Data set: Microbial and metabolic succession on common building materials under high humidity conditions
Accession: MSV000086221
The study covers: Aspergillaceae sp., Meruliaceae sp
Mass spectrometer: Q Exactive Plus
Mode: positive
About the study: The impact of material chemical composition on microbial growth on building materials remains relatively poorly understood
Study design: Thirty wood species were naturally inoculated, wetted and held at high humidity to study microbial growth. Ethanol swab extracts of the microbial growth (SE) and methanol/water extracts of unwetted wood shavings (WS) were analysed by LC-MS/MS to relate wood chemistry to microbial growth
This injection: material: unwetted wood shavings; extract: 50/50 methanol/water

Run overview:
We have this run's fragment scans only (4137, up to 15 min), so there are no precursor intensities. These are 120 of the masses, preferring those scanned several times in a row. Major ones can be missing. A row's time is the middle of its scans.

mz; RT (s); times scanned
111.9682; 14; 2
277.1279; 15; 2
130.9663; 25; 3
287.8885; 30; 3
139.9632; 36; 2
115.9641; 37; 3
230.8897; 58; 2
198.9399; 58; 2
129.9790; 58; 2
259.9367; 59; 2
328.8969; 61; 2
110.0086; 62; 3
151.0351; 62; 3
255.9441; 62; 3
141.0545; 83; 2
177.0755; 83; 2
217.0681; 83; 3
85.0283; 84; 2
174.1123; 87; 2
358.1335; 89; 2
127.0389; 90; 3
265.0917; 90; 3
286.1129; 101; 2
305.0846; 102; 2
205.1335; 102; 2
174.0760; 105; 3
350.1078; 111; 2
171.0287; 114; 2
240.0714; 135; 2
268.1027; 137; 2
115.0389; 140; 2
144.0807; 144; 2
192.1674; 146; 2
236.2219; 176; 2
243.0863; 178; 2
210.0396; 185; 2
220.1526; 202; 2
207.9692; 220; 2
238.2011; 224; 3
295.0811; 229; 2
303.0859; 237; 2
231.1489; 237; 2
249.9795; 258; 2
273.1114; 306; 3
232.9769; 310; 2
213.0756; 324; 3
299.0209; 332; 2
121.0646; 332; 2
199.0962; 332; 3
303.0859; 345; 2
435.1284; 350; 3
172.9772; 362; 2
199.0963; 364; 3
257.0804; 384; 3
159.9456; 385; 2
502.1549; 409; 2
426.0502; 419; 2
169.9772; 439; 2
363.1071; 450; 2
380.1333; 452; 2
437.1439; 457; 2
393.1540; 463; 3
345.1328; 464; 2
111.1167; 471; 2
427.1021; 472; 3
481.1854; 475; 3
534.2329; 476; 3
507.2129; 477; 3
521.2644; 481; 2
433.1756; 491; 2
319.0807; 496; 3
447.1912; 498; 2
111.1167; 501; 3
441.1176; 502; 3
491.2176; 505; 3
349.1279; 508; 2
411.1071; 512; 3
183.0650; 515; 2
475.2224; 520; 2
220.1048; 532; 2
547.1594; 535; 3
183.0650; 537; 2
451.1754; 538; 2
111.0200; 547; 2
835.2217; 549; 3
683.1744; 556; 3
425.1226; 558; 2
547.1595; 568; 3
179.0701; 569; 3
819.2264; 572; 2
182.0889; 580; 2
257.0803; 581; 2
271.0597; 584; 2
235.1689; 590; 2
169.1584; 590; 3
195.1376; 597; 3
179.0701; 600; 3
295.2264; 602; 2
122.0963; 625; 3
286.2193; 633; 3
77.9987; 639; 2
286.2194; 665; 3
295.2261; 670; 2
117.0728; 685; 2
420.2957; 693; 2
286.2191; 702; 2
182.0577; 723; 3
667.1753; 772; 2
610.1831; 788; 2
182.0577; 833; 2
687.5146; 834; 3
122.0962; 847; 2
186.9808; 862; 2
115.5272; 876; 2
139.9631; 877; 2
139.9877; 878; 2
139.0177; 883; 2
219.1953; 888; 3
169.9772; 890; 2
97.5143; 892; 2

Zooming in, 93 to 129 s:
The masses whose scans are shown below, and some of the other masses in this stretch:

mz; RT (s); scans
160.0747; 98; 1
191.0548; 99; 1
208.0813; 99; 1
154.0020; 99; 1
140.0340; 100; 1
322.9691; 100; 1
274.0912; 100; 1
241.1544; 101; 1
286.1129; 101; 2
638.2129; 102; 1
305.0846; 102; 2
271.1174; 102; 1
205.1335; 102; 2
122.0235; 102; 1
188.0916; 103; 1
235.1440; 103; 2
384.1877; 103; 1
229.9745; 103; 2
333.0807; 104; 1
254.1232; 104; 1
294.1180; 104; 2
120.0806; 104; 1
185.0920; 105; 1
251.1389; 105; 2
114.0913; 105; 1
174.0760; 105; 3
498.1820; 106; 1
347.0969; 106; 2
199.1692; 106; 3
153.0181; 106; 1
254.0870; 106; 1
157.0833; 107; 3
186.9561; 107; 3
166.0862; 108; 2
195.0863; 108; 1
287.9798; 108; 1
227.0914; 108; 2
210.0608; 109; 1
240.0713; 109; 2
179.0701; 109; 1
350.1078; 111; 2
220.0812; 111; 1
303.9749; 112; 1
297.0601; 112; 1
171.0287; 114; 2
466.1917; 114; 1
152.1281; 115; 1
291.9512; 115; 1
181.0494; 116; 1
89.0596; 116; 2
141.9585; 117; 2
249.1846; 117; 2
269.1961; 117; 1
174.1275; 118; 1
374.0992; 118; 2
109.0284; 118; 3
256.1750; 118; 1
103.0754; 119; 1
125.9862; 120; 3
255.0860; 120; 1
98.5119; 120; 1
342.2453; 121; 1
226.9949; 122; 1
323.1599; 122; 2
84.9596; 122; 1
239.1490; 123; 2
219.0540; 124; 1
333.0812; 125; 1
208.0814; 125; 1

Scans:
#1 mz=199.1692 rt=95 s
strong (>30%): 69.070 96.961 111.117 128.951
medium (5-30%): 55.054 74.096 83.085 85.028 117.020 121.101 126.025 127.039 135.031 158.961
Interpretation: Likely formula C12H22O2 ([M+H]+, ion C12H23O2+). Estimated probability 0.76.
Peak assignments:
55.054 C4H7+ (loss of C8H16O2)
69.070 C5H9+ (loss of C7H14O2)
83.085 C6H11+ (loss of C6H12O2)
85.028 C4H5O2+ (loss of C8H18)
111.117 C8H15+ (loss of C4H8O2)
121.101 C9H13+

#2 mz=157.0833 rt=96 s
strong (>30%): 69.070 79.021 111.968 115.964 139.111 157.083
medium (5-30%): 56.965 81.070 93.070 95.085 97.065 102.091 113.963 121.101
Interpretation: Ion formula probably C6H14NaO3+. This scan alone may not settle the call. Much of the strong signal is not assigned to this ion.

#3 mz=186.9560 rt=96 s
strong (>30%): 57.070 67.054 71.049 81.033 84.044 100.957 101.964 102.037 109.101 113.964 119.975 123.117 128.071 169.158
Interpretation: Likely inorganic or metal-containing ion. This scan alone may not settle the call. Estimated probability 0.78.

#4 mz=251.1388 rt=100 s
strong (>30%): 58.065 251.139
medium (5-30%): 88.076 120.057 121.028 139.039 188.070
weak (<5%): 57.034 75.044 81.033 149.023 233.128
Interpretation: Ion formula C13H19N2O3+; adduct and structure open. Estimated probability 0.98.
Peak assignments:
58.065 C3H8N+ (loss of C10H11NO3)
88.076 C4H10NO+ (loss of C9H9NO2)
121.028 C7H5O2+ (loss of C6H14N2O)
139.039 C7H7O3+ (loss of C6H12N2)
149.023 C8H5O3+ (loss of C5H14N2)
188.070 C11H10NO2+
251.139 precursor

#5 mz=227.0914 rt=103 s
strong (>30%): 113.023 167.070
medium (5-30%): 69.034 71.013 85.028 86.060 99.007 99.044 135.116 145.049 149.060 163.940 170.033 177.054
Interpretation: [M+H]+ of C11H14O5, probably Genipin, COC(=O)C1=COC(O)C2C(CO)=CCC12. Estimated probability 0.77.
Possible structures for C11H14O5 [M+H]+ (probability):
0.77 Genipin, COC(=O)C1=COC(O)C2C(CO)=CCC12
0.23 none of these
Peak assignments:
69.034 C4H5O+ (loss of C7H10O4)
71.013 C3H3O2+ (loss of C8H12O3)
85.028 C4H5O2+ (loss of C7H10O3)
99.007 C4H3O3+ (loss of C7H12O2)
99.044 C5H7O2+ (loss of C6H8O3)
113.023 C5H5O3+ (loss of C6H10O2)
145.049 C6H9O4+ (loss of C5H6O)
149.060 C9H9O2+ (loss of C2H6O3)
167.070 C9H11O3+ from *C1=COC(O)C2C(CO)=CCC12
177.054 C10H9O3+

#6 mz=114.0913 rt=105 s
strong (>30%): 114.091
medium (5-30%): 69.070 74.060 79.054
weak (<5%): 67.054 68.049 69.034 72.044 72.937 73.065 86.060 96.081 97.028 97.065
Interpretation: Ion formula C6H12NO+; adduct and structure open. Estimated probability 1.00.
Peak assignments:
67.054 C5H7+ (loss of CH5NO)
68.049 C4H6N+ (loss of C2H6O)
69.034 C4H5O+ (loss of C2H7N)
69.070 C5H9+ (loss of CH3NO)
72.044 C3H6NO+ (loss of C3H6)
73.065 C4H9O+ (loss of C2H3N)
74.060 C3H8NO+ (loss of C3H4)
79.054 C6H7+ (loss of H2O + NH3)
86.060 C4H8NO+ (loss of C2H4)
96.081 C6H10N+ (loss of H2O)
97.065 C6H9O+ (loss of NH3)
114.091 precursor

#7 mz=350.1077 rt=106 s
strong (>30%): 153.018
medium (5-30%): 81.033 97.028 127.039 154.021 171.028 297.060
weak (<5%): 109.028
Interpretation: Ion formula C13H20NO10+; adduct and structure open. Estimated probability 0.99.
Peak assignments:
81.033 C5H5O+
97.028 C5H5O2+
127.039 C6H7O3+
153.018 C7H5O4+ (loss of C6H15NO6)
171.028 C7H7O5+ (loss of C6H13NO5)
297.060 C13H13O8+ (loss of 2 H2O + NH3)

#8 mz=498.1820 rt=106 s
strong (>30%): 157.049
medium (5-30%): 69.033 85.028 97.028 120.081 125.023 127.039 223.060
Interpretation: Likely formula C19H28O14 ([M+NH4]+, ion C19H32NO14+). Estimated probability 0.98.
Possible structures for C19H28O14 [M+NH4]+ (probability):
0.09 COc1cc(OC2OC(COC3OC(CO)C(O)C(O)C3O)C(O)C(O)C2O)cc(O)c1O (in silico)
0.04 COc1c(O)cc(OC2OC(COC3OC(CO)C(O)C(O)C3O)C(O)C(O)C2O)cc1O (in silico)
0.87 none of these
Peak assignments:
69.033 C4H5O+
85.028 C4H5O2+
97.028 C5H5O2+
125.023 C6H5O3+
127.039 C6H7O3+
157.049 C7H9O4+
223.060 C11H11O5+

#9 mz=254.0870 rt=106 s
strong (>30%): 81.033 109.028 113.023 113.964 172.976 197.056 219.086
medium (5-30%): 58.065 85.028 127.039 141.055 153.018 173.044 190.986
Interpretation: Ion formula probably C8H16NO8+. Estimated probability 0.81.
Peak assignments:
58.065 C3H8N+ (loss of C5H8O8)
81.033 C5H5O+
85.028 C4H5O2+ (loss of C4H11NO6)
109.028 C6H5O2+
113.023 C5H5O3+
127.039 C6H7O3+
141.055 C7H9O3+
153.018 C7H5O4+
173.044 C7H9O5+

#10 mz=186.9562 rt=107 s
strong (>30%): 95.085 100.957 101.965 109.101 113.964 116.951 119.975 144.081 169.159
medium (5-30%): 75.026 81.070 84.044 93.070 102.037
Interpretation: Likely inorganic or metal-containing ion. Estimated probability 0.80.

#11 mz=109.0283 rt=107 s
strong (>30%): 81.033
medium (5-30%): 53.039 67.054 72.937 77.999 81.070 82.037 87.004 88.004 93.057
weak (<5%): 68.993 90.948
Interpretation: Ion formula C6H5O2+; adduct and structure open. Possibly formed in the source. Estimated probability 0.98.
Peak assignments:
53.039 C4H5+ (loss of C2O2)
81.033 C5H5O+ (loss of CO)

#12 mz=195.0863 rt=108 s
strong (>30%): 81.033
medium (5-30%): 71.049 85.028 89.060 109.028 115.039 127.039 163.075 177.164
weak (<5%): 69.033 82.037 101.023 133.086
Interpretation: Likely formula C7H14O6 ([M+H]+, ion C7H15O6+). Estimated probability 0.97.
Possible structures for C7H14O6 [M+H]+ (probability):
0.21 Quebrachitol, COC1C(O)C(O)C(O)C(O)C1O
0.79 none of these
Peak assignments:
69.033 C4H5O+
71.049 C4H7O+ (loss of C3H8O5)
81.033 C5H5O+
85.028 C4H5O2+
89.060 C4H9O2+ (loss of C3H6O4)
101.023 C4H5O3+
109.028 C6H5O2+
115.039 C5H7O3+
127.039 C6H7O3+
133.086 C6H13O3+ (loss of CH2O3)

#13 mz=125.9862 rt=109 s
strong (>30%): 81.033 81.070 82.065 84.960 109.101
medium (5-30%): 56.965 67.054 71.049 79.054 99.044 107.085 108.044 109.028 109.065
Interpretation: Unassigned.

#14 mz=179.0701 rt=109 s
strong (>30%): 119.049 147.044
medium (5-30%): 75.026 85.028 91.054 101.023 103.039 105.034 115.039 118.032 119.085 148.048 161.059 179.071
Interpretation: Ion formula C10H11O3+; adduct and structure open. Estimated probability 1.00.
Peak assignments:
85.028 C4H5O2+ (loss of C6H6O)
91.054 C7H7+ (loss of C3H4O3)
101.023 C4H5O3+ (loss of C6H6)
103.039 C4H7O3+ (loss of C6H4)
105.034 C7H5O+ (loss of C3H6O2)
115.039 C5H7O3+ (loss of C5H4)
119.049 C8H7O+ (loss of C2H4O2)
147.044 C9H7O2+ (loss of CH4O)
161.059 C10H9O2+ (loss of H2O)
179.071 precursor

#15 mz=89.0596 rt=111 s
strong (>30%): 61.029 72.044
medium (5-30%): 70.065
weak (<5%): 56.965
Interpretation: Likely formula C4H8O2 ([M+H]+, ion C4H9O2+). Estimated probability 0.83.
Possible structures for C4H8O2 [M+H]+ (probability):
0.27 Ethyl acetate, CCOC(C)=O
0.73 none of these
Peak assignments:
61.029 C2H5O2+ (loss of C2H4)

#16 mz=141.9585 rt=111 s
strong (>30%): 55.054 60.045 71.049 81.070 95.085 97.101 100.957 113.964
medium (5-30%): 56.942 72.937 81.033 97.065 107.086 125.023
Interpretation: Reads as iron adduct ion (FeC3H4NO2+). Estimated probability 0.97.

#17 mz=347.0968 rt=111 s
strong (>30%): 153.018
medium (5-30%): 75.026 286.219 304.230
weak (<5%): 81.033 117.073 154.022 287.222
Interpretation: Likely formula C14H18O10 ([M+H]+, ion C14H19O10+). Estimated probability 0.99.
Possible structures for C14H18O10 [M+H]+ (probability):
0.29 methyl 6-O-galloyl-beta-d-glucopyranoside, COC1OC(COC(=O)c2cc(O)c(O)c(O)c2)C(O)C(O)C1O
0.05 COC1OC(CO)C(O)C(OC(=O)c2cc(O)c(O)c(O)c2)C1O
0.05 COC1OC(CO)C(O)C(O)C1OC(=O)c1cc(O)c(O)c(O)c1
0.04 O=C(OCC1OC(CO)C(O)C(O)C1O)c1cc(O)c(O)c(O)c1
0.57 none of these
Peak assignments:
81.033 C5H5O+
153.018 C7H5O4+ (loss of C7H14O6)

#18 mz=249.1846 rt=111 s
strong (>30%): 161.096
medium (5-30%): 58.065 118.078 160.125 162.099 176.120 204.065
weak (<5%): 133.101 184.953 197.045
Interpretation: Likely formula C16H24O2 ([M+H]+, ion C16H25O2+). Estimated probability 0.74.
Peak assignments:
118.078 C9H10+•
161.096 C11H13O+ (loss of C5H12O)

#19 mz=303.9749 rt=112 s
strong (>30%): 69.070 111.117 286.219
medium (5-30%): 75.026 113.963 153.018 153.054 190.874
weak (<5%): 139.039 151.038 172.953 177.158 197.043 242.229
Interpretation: Low-mass fragments fit 69.070 C5H9+.

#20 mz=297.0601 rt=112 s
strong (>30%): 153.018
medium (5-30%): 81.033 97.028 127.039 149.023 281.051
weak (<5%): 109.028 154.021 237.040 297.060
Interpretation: Ion formula probably C13H13O8+. Estimated probability 0.85.
Peak assignments:
81.033 C5H5O+
97.028 C5H5O2+
127.039 C6H7O3+ (loss of C7H6O5)
149.023 C8H5O3+ (loss of C5H8O5)
153.018 C7H5O4+ (loss of C6H8O4)
297.060 precursor

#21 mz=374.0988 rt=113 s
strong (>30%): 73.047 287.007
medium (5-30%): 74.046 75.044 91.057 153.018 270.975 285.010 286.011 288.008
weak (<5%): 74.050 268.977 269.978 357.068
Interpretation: Likely metal adduct ion. Estimated probability 0.53.

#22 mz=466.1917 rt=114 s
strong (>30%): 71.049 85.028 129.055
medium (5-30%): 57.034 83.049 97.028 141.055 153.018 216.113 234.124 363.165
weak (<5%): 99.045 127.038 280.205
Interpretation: Likely formula C19H28O12 ([M+NH4]+, ion C19H32NO12+). Estimated probability 0.96.
Peak assignments:
57.034 C3H5O+
71.049 C4H7O+
83.049 C5H7O+
85.028 C4H5O2+
97.028 C5H5O2+
129.055 C6H9O3+
141.055 C7H9O3+
153.018 C7H5O4+
234.124 C14H18O3+•
363.165 C16H27O9+ (loss of C3H5NO3)

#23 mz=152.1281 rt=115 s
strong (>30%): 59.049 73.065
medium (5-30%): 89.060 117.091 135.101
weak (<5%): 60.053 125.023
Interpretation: Likely formula C6H14O3 ([M+NH4]+, ion C6H18NO3+). Estimated probability 0.96.
Peak assignments:
59.049 C3H7O+
73.065 C4H9O+
89.060 C4H9O2+
117.091 C6H13O2+ (loss of H2O + NH3)
135.101 C6H15O3+ (loss of NH3)

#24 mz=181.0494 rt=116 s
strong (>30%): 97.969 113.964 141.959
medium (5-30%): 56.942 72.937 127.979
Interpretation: Ion formula probably C9H9O4+. This scan alone may not settle the call. Much of the strong signal is not assigned to this ion.

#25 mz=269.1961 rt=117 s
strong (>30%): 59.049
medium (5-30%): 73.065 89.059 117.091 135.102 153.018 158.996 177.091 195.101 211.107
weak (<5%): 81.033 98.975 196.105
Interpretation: Ion formula C12H29O6+; adduct and structure open. Estimated probability 0.98.
Peak assignments:
59.049 C3H7O+
73.065 C4H9O+
89.059 C4H9O2+
117.091 C6H13O2+
135.102 C6H15O3+ (loss of C6H14O3)

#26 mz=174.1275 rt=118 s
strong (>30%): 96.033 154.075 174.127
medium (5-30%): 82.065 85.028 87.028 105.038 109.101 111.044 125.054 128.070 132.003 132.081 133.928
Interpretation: Ion formula probably C12H16N+. Much of the strong signal is not assigned to this ion.

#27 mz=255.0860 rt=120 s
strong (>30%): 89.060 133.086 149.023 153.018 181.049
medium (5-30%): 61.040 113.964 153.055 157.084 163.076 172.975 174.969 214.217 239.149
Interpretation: Ion formula probably C12H15O6+. Estimated probability 0.70.
Peak assignments:
89.060 C4H9O2+ (loss of C8H6O4)
149.023 C8H5O3+ (loss of C4H10O3)
153.018 C7H5O4+ (loss of C5H10O2)
153.055 C8H9O3+ (loss of C4H6O3)
163.076 C10H11O2+ (loss of C2H4O4)
181.049 C9H9O4+ (loss of C3H6O2)

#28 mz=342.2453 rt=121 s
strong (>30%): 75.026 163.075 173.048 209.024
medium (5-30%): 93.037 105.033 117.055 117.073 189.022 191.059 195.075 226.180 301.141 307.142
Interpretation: Unknown.

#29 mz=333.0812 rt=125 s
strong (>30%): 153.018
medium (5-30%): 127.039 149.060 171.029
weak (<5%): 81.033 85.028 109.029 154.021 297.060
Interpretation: Ion formula C13H17O10+; adduct and structure open. Estimated probability 1.00.
Peak assignments:
81.033 C5H5O+
85.028 C4H5O2+
127.039 C6H7O3+
149.060 C9H9O2+ (loss of C4H8O8)
153.018 C7H5O4+ (loss of C6H12O6)
171.029 C7H7O5+ (loss of C6H10O5)

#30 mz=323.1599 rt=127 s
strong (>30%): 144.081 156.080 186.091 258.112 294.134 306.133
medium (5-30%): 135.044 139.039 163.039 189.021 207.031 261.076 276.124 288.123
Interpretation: Likely formula C16H22N2O5 ([M+H]+, ion C16H23N2O5+). Estimated probability 0.94.
Possible structures for C16H22N2O5 [M+H]+ (probability):
0.06 OCC(O)C(O)C(O)C(O)C1NCCc2c1[nH]c1ccccc21 (in silico)
0.04 NCCc1c(C2OC(CO)C(O)C(O)C2O)[nH]c2ccccc12 (in silico)
0.90 none of these
Peak assignments:
135.044 C8H7O2+ (loss of C8H16N2O3)
139.039 C7H7O3+ (loss of C9H16N2O2)
144.081 C10H10N+ (loss of C6H13NO5)
156.080 C11H10N+ (loss of C5H13NO5)
163.039 C9H7O3+ (loss of C7H16N2O2)
186.091 C12H12NO+ (loss of C4H11NO4)
258.112 C15H16NO3+
276.124 C15H18NO4+ (loss of CH5NO)
288.123 C16H18NO4+ (loss of H2O + NH3)
294.134 C15H20NO5+ (loss of CH3N)
306.133 C16H20NO5+ (loss of NH3)

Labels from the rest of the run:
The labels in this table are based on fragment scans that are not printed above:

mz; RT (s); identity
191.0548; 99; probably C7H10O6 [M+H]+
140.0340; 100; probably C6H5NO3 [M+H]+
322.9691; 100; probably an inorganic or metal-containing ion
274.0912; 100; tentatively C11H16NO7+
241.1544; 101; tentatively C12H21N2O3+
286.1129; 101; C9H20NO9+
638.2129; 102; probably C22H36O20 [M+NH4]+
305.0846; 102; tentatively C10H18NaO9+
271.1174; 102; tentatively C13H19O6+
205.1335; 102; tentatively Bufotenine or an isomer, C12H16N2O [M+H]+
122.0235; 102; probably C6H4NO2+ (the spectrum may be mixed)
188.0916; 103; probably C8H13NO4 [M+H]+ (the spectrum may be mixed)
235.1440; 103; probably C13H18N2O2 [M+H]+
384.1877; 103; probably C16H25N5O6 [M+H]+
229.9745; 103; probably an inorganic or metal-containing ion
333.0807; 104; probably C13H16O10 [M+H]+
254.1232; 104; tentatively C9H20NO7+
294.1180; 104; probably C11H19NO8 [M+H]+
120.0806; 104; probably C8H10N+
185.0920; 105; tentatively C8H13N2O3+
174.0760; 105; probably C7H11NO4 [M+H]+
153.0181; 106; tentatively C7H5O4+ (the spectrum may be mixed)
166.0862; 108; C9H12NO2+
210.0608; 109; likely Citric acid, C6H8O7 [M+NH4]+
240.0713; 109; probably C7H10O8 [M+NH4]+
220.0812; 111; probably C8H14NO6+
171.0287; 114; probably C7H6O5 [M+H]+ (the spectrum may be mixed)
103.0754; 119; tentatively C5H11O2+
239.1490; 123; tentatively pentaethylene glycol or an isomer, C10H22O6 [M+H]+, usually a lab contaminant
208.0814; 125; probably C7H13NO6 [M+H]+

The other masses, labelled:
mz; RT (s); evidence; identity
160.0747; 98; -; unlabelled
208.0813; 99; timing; probably [M+NH4]+ of the molecule that gives 191.0548 (C7H10O6)
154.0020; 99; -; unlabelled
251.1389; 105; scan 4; C13H19N2O3+
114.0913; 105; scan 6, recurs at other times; C6H12NO+ (perhaps background, or a peak's tail)
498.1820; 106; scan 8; probably C19H28O14 [M+NH4]+
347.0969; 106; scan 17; probably C14H18O10 [M+H]+
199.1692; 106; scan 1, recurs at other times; probably C12H22O2 [M+H]+ (perhaps background, or a peak's tail)
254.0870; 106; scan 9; tentatively C8H16NO8+
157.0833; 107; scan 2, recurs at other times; tentatively C6H14NaO3+ (the spectrum may be mixed) (perhaps background, or a peak's tail)
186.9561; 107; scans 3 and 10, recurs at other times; probably an inorganic or metal-containing ion (perhaps background, or a peak's tail)
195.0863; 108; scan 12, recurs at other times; probably C7H14O6 [M+H]+ (perhaps background, or a peak's tail)
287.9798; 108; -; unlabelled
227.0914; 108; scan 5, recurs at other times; likely Genipin, C11H14O5 [M+H]+ (perhaps background, or a peak's tail)
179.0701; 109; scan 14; C10H11O3+
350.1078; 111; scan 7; C13H20NO10+
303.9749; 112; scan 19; unlabelled
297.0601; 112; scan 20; tentatively C13H13O8+
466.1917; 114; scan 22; probably C19H28O12 [M+NH4]+
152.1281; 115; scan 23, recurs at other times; probably C6H14O3 [M+NH4]+ (perhaps background, or a peak's tail)
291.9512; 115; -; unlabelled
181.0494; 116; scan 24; tentatively C9H9O4+ (the spectrum may be mixed)
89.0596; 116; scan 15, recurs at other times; probably C4H8O2 [M+H]+ (perhaps background, or a peak's tail)
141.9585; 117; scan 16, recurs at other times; probably an iron adduct ion (perhaps background, or a peak's tail)
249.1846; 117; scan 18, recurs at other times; probably C16H24O2 [M+H]+ (perhaps background, or a peak's tail)
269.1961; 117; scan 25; C12H29O6+
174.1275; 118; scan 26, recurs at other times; tentatively C12H16N+ (the spectrum may be mixed) (perhaps background, or a peak's tail)
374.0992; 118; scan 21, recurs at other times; probably a metal adduct ion (perhaps background, or a peak's tail)
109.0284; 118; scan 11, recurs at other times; C6H5O2+ (perhaps background, or a peak's tail)
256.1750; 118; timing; probably [M+NH4]+ of the molecule that gives 239.1490 (tentatively pentaethylene glycol or an isomer), usually a lab contaminant
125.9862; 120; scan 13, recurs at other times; unlabelled (perhaps background, or a peak's tail)
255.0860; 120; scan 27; tentatively C12H15O6+
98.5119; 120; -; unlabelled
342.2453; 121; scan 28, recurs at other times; unlabelled (perhaps background, or a peak's tail)
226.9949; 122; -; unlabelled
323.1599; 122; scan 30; probably C16H22N2O5 [M+H]+
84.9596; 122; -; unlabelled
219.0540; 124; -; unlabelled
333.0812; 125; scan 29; C13H17O10+

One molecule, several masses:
- At 99 s, 2 masses probably come from one molecule, C7H10O6: 191.0548 [M+H]+ and 208.0813 [M+NH4]+.
- At 123 s, 2 masses probably come from one molecule, tentatively pentaethylene glycol or an isomer (C10H22O6), usually a lab contaminant: 239.1490 [M+H]+ and 256.1750 [M+NH4]+.